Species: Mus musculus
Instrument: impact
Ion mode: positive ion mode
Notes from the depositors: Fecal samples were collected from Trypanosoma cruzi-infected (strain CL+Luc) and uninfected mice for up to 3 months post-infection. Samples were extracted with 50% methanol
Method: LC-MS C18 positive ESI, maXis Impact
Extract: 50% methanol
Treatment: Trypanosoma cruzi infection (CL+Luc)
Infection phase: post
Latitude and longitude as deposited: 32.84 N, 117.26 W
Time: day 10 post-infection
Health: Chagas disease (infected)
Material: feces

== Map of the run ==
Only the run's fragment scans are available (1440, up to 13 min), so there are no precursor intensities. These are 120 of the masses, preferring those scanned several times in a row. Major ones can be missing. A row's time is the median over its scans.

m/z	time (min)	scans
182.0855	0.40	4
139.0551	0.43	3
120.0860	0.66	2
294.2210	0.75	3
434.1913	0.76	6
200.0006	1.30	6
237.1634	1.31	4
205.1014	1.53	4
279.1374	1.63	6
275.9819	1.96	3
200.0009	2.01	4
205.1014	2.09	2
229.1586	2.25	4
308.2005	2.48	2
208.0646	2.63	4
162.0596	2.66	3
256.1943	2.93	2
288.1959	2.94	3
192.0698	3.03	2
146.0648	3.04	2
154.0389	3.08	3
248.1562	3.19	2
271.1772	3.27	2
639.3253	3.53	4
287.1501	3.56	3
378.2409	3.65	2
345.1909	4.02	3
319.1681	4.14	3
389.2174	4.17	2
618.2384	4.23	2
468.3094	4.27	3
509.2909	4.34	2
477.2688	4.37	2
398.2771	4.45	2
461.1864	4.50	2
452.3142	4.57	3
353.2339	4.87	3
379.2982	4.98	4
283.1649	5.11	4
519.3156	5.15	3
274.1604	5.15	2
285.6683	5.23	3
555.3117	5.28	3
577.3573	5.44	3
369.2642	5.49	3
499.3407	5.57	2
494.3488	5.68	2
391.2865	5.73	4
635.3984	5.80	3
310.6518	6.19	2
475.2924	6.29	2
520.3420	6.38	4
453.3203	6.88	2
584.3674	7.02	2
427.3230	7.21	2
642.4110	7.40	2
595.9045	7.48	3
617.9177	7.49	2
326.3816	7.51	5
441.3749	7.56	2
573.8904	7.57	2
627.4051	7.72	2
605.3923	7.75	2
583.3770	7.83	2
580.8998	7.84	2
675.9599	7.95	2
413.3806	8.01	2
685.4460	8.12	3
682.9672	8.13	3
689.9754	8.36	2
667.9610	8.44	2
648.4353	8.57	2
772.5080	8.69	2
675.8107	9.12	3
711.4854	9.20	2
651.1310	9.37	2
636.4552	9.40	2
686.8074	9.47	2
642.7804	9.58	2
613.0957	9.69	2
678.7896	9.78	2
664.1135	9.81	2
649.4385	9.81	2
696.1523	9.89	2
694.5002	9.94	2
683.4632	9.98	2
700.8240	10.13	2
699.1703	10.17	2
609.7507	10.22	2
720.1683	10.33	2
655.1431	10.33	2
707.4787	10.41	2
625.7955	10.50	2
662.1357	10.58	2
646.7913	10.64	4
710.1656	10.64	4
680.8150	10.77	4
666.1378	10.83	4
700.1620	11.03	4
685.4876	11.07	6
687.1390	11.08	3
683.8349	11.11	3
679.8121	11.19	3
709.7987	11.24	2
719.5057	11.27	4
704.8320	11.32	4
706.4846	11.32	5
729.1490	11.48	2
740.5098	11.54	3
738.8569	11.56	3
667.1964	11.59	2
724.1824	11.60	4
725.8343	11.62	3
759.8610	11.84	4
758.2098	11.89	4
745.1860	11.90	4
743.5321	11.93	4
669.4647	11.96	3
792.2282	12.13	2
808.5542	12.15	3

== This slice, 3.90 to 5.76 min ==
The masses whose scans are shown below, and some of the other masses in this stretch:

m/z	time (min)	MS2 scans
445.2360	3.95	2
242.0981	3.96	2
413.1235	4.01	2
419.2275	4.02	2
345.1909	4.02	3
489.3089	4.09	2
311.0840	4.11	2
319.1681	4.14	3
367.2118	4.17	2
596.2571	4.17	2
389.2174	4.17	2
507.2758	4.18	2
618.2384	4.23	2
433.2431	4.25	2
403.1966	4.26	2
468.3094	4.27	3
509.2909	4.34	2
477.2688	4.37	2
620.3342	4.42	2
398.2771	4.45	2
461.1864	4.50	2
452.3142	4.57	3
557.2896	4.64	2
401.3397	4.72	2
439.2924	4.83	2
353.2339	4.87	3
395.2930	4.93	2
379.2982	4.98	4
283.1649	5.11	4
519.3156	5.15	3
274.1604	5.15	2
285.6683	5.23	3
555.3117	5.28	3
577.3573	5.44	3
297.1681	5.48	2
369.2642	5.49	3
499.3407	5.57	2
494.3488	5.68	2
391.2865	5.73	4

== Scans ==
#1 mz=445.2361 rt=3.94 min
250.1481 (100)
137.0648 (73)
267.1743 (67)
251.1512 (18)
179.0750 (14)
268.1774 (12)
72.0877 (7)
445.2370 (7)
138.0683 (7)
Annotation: Tentatively JBIR-94, COc1cc(CCC(=O)NCCCCNC(=O)CCc2ccc(O)c(OC)c2)ccc1O (C24H32N2O6, [M+H]+).
Ranked candidates for C24H32N2O6 [M+H]+:
  JBIR-94, COc1cc(CCC(=O)NCCCCNC(=O)CCc2ccc(O)c(OC)c2)ccc1O (67%)
  none of these (33%)

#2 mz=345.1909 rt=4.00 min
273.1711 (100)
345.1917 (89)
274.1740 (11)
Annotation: Ion formula probably C21H29O2S+. This scan alone may not settle the call.
Peaks:
  273.1711 C18H25S+ (loss of C3H4O2)
  345.1917 C21H29O2S+ (precursor)
Ranked candidates for C21H28O2S [M+H]+:
  CC(=O)C1CCC2C3CC4SCC5(CCC(=O)C=C45)C3CCC12C (25%)
  CC(=O)C1CCC2C3CC4=C5CC(=O)CCC5(CS4)C3CCC12C (5%)
  none of these (70%)

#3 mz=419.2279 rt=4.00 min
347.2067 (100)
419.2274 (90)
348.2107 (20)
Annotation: Ion C18H36NaO9+, likely [M+Na]+ of C18H36O9; structure open.
Ranked candidates for C18H36O9 [M+Na]+:
  CCCOCCOCCOCCOCCOCCOCCOCCC(=O)O (6%)
  O=C(O)CCOCCCOCCCOCCCOCCCOCC(O)CO (in silico) (4%)
  CC(C)OCCOCCOCCOCCOCCOCCOCCC(=O)O (4%)
  COCCOCCOCCOCCOCCCOCCCOCCC(=O)O (in silico) (3%)
  none of these (83%)

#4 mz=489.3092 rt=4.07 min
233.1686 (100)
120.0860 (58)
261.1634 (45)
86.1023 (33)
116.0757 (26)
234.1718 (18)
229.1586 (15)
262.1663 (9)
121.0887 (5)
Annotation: Composition C26H41N4O5+; not identified further. Some main peaks are unassigned, so the spectrum may be mixed.

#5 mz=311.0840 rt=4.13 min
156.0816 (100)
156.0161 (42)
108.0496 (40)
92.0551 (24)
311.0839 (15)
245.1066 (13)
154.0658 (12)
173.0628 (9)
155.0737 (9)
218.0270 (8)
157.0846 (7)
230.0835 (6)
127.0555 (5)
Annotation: [M+H]+ of C12H14N4O4S, probably Sulfadimethoxine, COc1cc(NS(=O)(=O)c2ccc(N)cc2)nc(OC)n1.
Peaks:
  108.0496 C3H10NOS+
  127.0555 C10H7+
  156.0816 C11H10N+
  245.1066 C12H13N4O2+ (loss of H2O2S)
  311.0839 C12H15N4O4S+ (precursor)
Ranked candidates for C12H14N4O4S [M+H]+:
  Sulfadimethoxine, COc1cc(NS(=O)(=O)c2ccc(N)cc2)nc(OC)n1 (77%)
  sulphamoprine, COc1cc(OC)nc(NS(=O)(=O)c2ccc(N)cc2)n1 (9%)
  Sulfadoxine, COc1ncnc(NS(=O)(=O)c2ccc(N)cc2)c1OC (5%)
  none of these (9%)

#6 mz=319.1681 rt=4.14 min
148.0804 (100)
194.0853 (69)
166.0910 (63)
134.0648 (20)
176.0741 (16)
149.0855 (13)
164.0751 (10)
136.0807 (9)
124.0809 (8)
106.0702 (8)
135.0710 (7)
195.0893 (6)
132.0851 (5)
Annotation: Ion formula probably C17H23N2O4+. This scan alone may not settle the call. Some main peaks are unassigned, so the spectrum may be mixed.

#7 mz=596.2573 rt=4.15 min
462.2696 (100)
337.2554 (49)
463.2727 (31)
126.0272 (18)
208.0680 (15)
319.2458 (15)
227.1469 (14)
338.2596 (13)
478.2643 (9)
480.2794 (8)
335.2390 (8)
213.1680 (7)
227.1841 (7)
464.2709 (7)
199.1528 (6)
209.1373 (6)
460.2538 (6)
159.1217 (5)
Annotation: [M+H]+ of C26H45NO10S2; a weak lead is 3-Sulfocholyltaurine, CC(CCC(=O)NCCS(=O)(=O)O)C1CCC2C3C(O)CC4CC(OS(=O)(=O)O)CCC4(C)C3CC(O)C12C or something close to it. Likely class: Steroids and steroid derivatives.
Peaks:
  159.1217 C9H19S+
  199.1528 C12H23S+
  209.1373 C13H21S+
  213.1680 C13H25S+
  227.1469 C13H23OS+
  227.1841 C14H27S+
  335.2390 C24H31O+
Ranked candidates for C26H45NO10S2 [M+H]+:
  3-Sulfocholyltaurine, CC(CCC(=O)NCCS(=O)(=O)O)C1CCC2C3C(O)CC4CC(OS(=O)(=O)O)CCC4(C)C3CC(O)C12C (40%)
  CC(CCC(=O)NCCS(=O)(=O)O)C1CCC2C3C(OS(=O)(=O)O)CC4CC(O)CCC4(C)C3CC(O)C12C (13%)
  CC(CCC(=O)NCCS(=O)(=O)O)C1CCC2C3C(OS(=O)(=O)O)C(O)C4CC(O)CCC4(C)C3CCC12C (6%)
  none of these (41%)

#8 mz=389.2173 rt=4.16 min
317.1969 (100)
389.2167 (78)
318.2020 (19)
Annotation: Ion formula probably C17H34NaO8+.
Ranked candidates for C17H34O8 [M+Na]+:
  CCCCOCCOCCOCCOCCOCCOCCC(=O)O (37%)
  none of these (63%)

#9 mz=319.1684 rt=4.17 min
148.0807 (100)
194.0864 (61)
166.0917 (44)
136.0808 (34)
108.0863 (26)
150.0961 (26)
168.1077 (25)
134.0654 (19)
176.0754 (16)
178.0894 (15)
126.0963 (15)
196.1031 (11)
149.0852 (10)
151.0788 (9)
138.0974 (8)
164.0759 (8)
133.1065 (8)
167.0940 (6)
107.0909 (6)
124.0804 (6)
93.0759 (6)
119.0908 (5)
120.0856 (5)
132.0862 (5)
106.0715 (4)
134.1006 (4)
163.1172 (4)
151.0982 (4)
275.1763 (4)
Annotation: Composition C17H23N2O4+; not identified further. This scan alone may not settle the call. Some main peaks are unassigned, so the spectrum may be mixed.

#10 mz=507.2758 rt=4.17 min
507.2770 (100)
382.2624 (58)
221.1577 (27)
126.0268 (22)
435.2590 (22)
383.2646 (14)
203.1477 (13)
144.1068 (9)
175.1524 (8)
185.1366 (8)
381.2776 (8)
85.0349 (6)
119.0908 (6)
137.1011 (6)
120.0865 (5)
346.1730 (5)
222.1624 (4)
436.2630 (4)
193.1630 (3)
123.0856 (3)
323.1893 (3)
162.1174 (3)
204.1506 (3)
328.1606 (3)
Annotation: Ion formula probably C23H43N2O8S+.
Peaks:
  119.0908 C6H15S+
  185.1366 C11H21S+
  203.1477 C11H23OS+
  221.1577 C11H25O2S+
  328.1606 C16H26NO4S+
  346.1730 C16H28NO5S+
  435.2590 C20H39N2O6S+ (loss of C3H4O2)
  507.2770 C23H43N2O8S+ (precursor)

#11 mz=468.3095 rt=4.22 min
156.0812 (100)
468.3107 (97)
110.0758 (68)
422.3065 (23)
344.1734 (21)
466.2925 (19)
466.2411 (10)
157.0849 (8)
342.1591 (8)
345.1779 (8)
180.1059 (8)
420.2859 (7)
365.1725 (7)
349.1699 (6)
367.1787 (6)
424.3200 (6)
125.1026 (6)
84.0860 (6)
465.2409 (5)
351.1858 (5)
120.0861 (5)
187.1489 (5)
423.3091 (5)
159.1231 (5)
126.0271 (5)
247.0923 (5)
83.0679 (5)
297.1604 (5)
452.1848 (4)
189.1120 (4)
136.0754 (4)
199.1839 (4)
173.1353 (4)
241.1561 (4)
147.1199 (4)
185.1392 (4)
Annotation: Ion formula probably C24H42N3O6+. This scan alone may not settle the call.
Peaks:
  136.0754 C8H10NO+
  156.0812 C11H10N+
  187.1489 C14H19+
  241.1561 C12H21N2O3+
  247.0923 C9H15N2O6+
  420.2859 C23H38N3O4+ (loss of CH4O2)
  422.3065 C23H40N3O4+ (loss of CH2O2)
  424.3200 C23H42N3O4+ (loss of CO2)
  468.3107 C24H42N3O6+ (precursor)
Ranked candidates for C24H41N3O6 [M+H]+:
  CCCCCCCCC1OOC(CCCCCCCC(=O)NC(Cc2cnc[nH]2)C(=O)O)O1 (in silico) (14%)
  none of these (86%)

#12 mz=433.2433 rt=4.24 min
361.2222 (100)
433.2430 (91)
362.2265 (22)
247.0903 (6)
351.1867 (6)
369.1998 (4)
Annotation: Ion C19H38NaO9+, likely [M+Na]+ of C19H38O9; structure open.
Ranked candidates for C19H38O9 [M+Na]+:
  CCCCOCCOCCOCCOCCOCCOCCOCCC(=O)O (23%)
  none of these (77%)

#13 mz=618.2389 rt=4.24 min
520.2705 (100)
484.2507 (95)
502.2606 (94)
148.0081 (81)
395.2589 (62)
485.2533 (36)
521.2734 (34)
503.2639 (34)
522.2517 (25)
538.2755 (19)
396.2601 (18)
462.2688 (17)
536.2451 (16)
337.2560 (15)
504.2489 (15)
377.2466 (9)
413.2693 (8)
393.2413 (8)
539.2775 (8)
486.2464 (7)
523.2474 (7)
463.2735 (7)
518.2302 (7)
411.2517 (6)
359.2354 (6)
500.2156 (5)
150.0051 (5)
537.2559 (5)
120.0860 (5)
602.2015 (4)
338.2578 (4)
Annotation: Comes out with scan 7, and together they fit one molecule, C26H45NO10S2, as [M+H]+ there and [M+Na]+ here. So this ion is probably C26H45NNaO10S2+.
Peaks:
  120.0860 C5H14NS+
  148.0081 C4H6NO3S+
  518.2302 C24H40NO7S2+
  538.2755 C24H44NO10S+ (loss of C2HNaS)

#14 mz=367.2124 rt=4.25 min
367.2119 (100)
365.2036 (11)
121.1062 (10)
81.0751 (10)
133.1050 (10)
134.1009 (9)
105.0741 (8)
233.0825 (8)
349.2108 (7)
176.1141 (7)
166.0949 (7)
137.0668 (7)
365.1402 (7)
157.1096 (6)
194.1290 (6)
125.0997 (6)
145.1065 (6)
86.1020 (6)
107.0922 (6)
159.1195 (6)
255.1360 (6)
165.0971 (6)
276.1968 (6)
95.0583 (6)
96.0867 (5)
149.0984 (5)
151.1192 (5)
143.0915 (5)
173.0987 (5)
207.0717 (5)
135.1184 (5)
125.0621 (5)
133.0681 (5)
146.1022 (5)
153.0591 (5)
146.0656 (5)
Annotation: Ion formula probably C20H31O6+.

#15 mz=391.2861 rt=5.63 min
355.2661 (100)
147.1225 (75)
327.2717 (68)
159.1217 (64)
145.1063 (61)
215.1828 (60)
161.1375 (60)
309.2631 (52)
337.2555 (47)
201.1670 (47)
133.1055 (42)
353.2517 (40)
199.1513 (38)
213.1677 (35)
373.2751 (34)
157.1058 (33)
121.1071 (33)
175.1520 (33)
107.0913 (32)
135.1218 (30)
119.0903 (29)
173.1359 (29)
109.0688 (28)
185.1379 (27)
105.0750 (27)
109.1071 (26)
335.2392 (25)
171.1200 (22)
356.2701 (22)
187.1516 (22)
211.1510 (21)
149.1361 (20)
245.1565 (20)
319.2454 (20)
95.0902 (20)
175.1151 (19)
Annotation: Composition C24H39O4+; not identified further. This scan alone may not settle the call. Some main peaks are unassigned, so the spectrum may be mixed.

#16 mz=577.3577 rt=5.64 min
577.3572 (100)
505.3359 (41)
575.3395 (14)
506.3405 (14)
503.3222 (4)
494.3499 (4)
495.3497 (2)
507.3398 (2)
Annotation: Ion formula probably C27H54NaO11+. Another ion of the same compound would help confirm this.

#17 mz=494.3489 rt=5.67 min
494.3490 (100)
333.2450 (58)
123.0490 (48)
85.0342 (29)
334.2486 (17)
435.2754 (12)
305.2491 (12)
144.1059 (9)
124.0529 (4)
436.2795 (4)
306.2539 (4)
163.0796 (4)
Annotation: Ion formula probably C28H48NO6+. This scan alone may not settle the call.

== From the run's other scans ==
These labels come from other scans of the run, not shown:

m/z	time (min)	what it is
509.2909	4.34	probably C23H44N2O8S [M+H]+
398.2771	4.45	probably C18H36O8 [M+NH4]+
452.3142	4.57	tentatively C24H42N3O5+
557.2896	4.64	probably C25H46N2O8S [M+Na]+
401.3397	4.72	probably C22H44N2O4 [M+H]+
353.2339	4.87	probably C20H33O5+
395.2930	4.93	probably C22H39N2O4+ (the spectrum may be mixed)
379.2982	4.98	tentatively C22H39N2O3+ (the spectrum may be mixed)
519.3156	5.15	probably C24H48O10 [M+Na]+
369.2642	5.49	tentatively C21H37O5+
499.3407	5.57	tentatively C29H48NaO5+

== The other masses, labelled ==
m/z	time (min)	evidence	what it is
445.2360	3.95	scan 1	tentatively JBIR-94, C24H32N2O6 [M+H]+
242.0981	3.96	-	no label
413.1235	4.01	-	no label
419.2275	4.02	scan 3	probably C18H36O9 [M+Na]+
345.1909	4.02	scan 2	tentatively C21H29O2S+, in a PEG-type series, so probably a contaminant
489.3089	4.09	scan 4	probably C26H41N4O5+ (the spectrum may be mixed)
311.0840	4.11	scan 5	likely Sulfadimethoxine, C12H14N4O4S [M+H]+, often an added standard
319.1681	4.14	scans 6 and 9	tentatively C17H23N2O4+ (the spectrum may be mixed)
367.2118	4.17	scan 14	tentatively C20H31O6+
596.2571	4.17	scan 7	tentatively 3-Sulfocholyltaurine or an isomer, C26H45NO10S2 [M+H]+
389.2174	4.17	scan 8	tentatively C17H34NaO8+, in a PEG-type series, so probably a contaminant
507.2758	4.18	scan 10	tentatively C23H43N2O8S+
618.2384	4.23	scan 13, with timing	probably [M+Na]+ of the molecule that gives 596.2571 (tentatively 3-Sulfocholyltaurine or an isomer)
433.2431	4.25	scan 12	probably C19H38O9 [M+Na]+, in a PEG-type series, so probably a contaminant
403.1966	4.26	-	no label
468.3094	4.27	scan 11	tentatively C24H42N3O6+
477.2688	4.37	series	likely an ethoxylated polymer, one of a series 44.026 Da apart in neutral mass
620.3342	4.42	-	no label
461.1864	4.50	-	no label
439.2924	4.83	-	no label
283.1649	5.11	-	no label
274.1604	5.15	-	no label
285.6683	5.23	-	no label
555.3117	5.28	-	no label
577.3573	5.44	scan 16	tentatively C27H54NaO11+
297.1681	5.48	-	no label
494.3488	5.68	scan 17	tentatively C28H48NO6+
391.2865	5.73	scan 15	probably C24H39O4+ (the spectrum may be mixed)

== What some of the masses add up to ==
- At 4.17 min, 2 masses probably come from one molecule, tentatively 3-Sulfocholyltaurine or an isomer (C26H45NO10S2): 596.2571 [M+H]+ and 618.2384 [M+Na]+.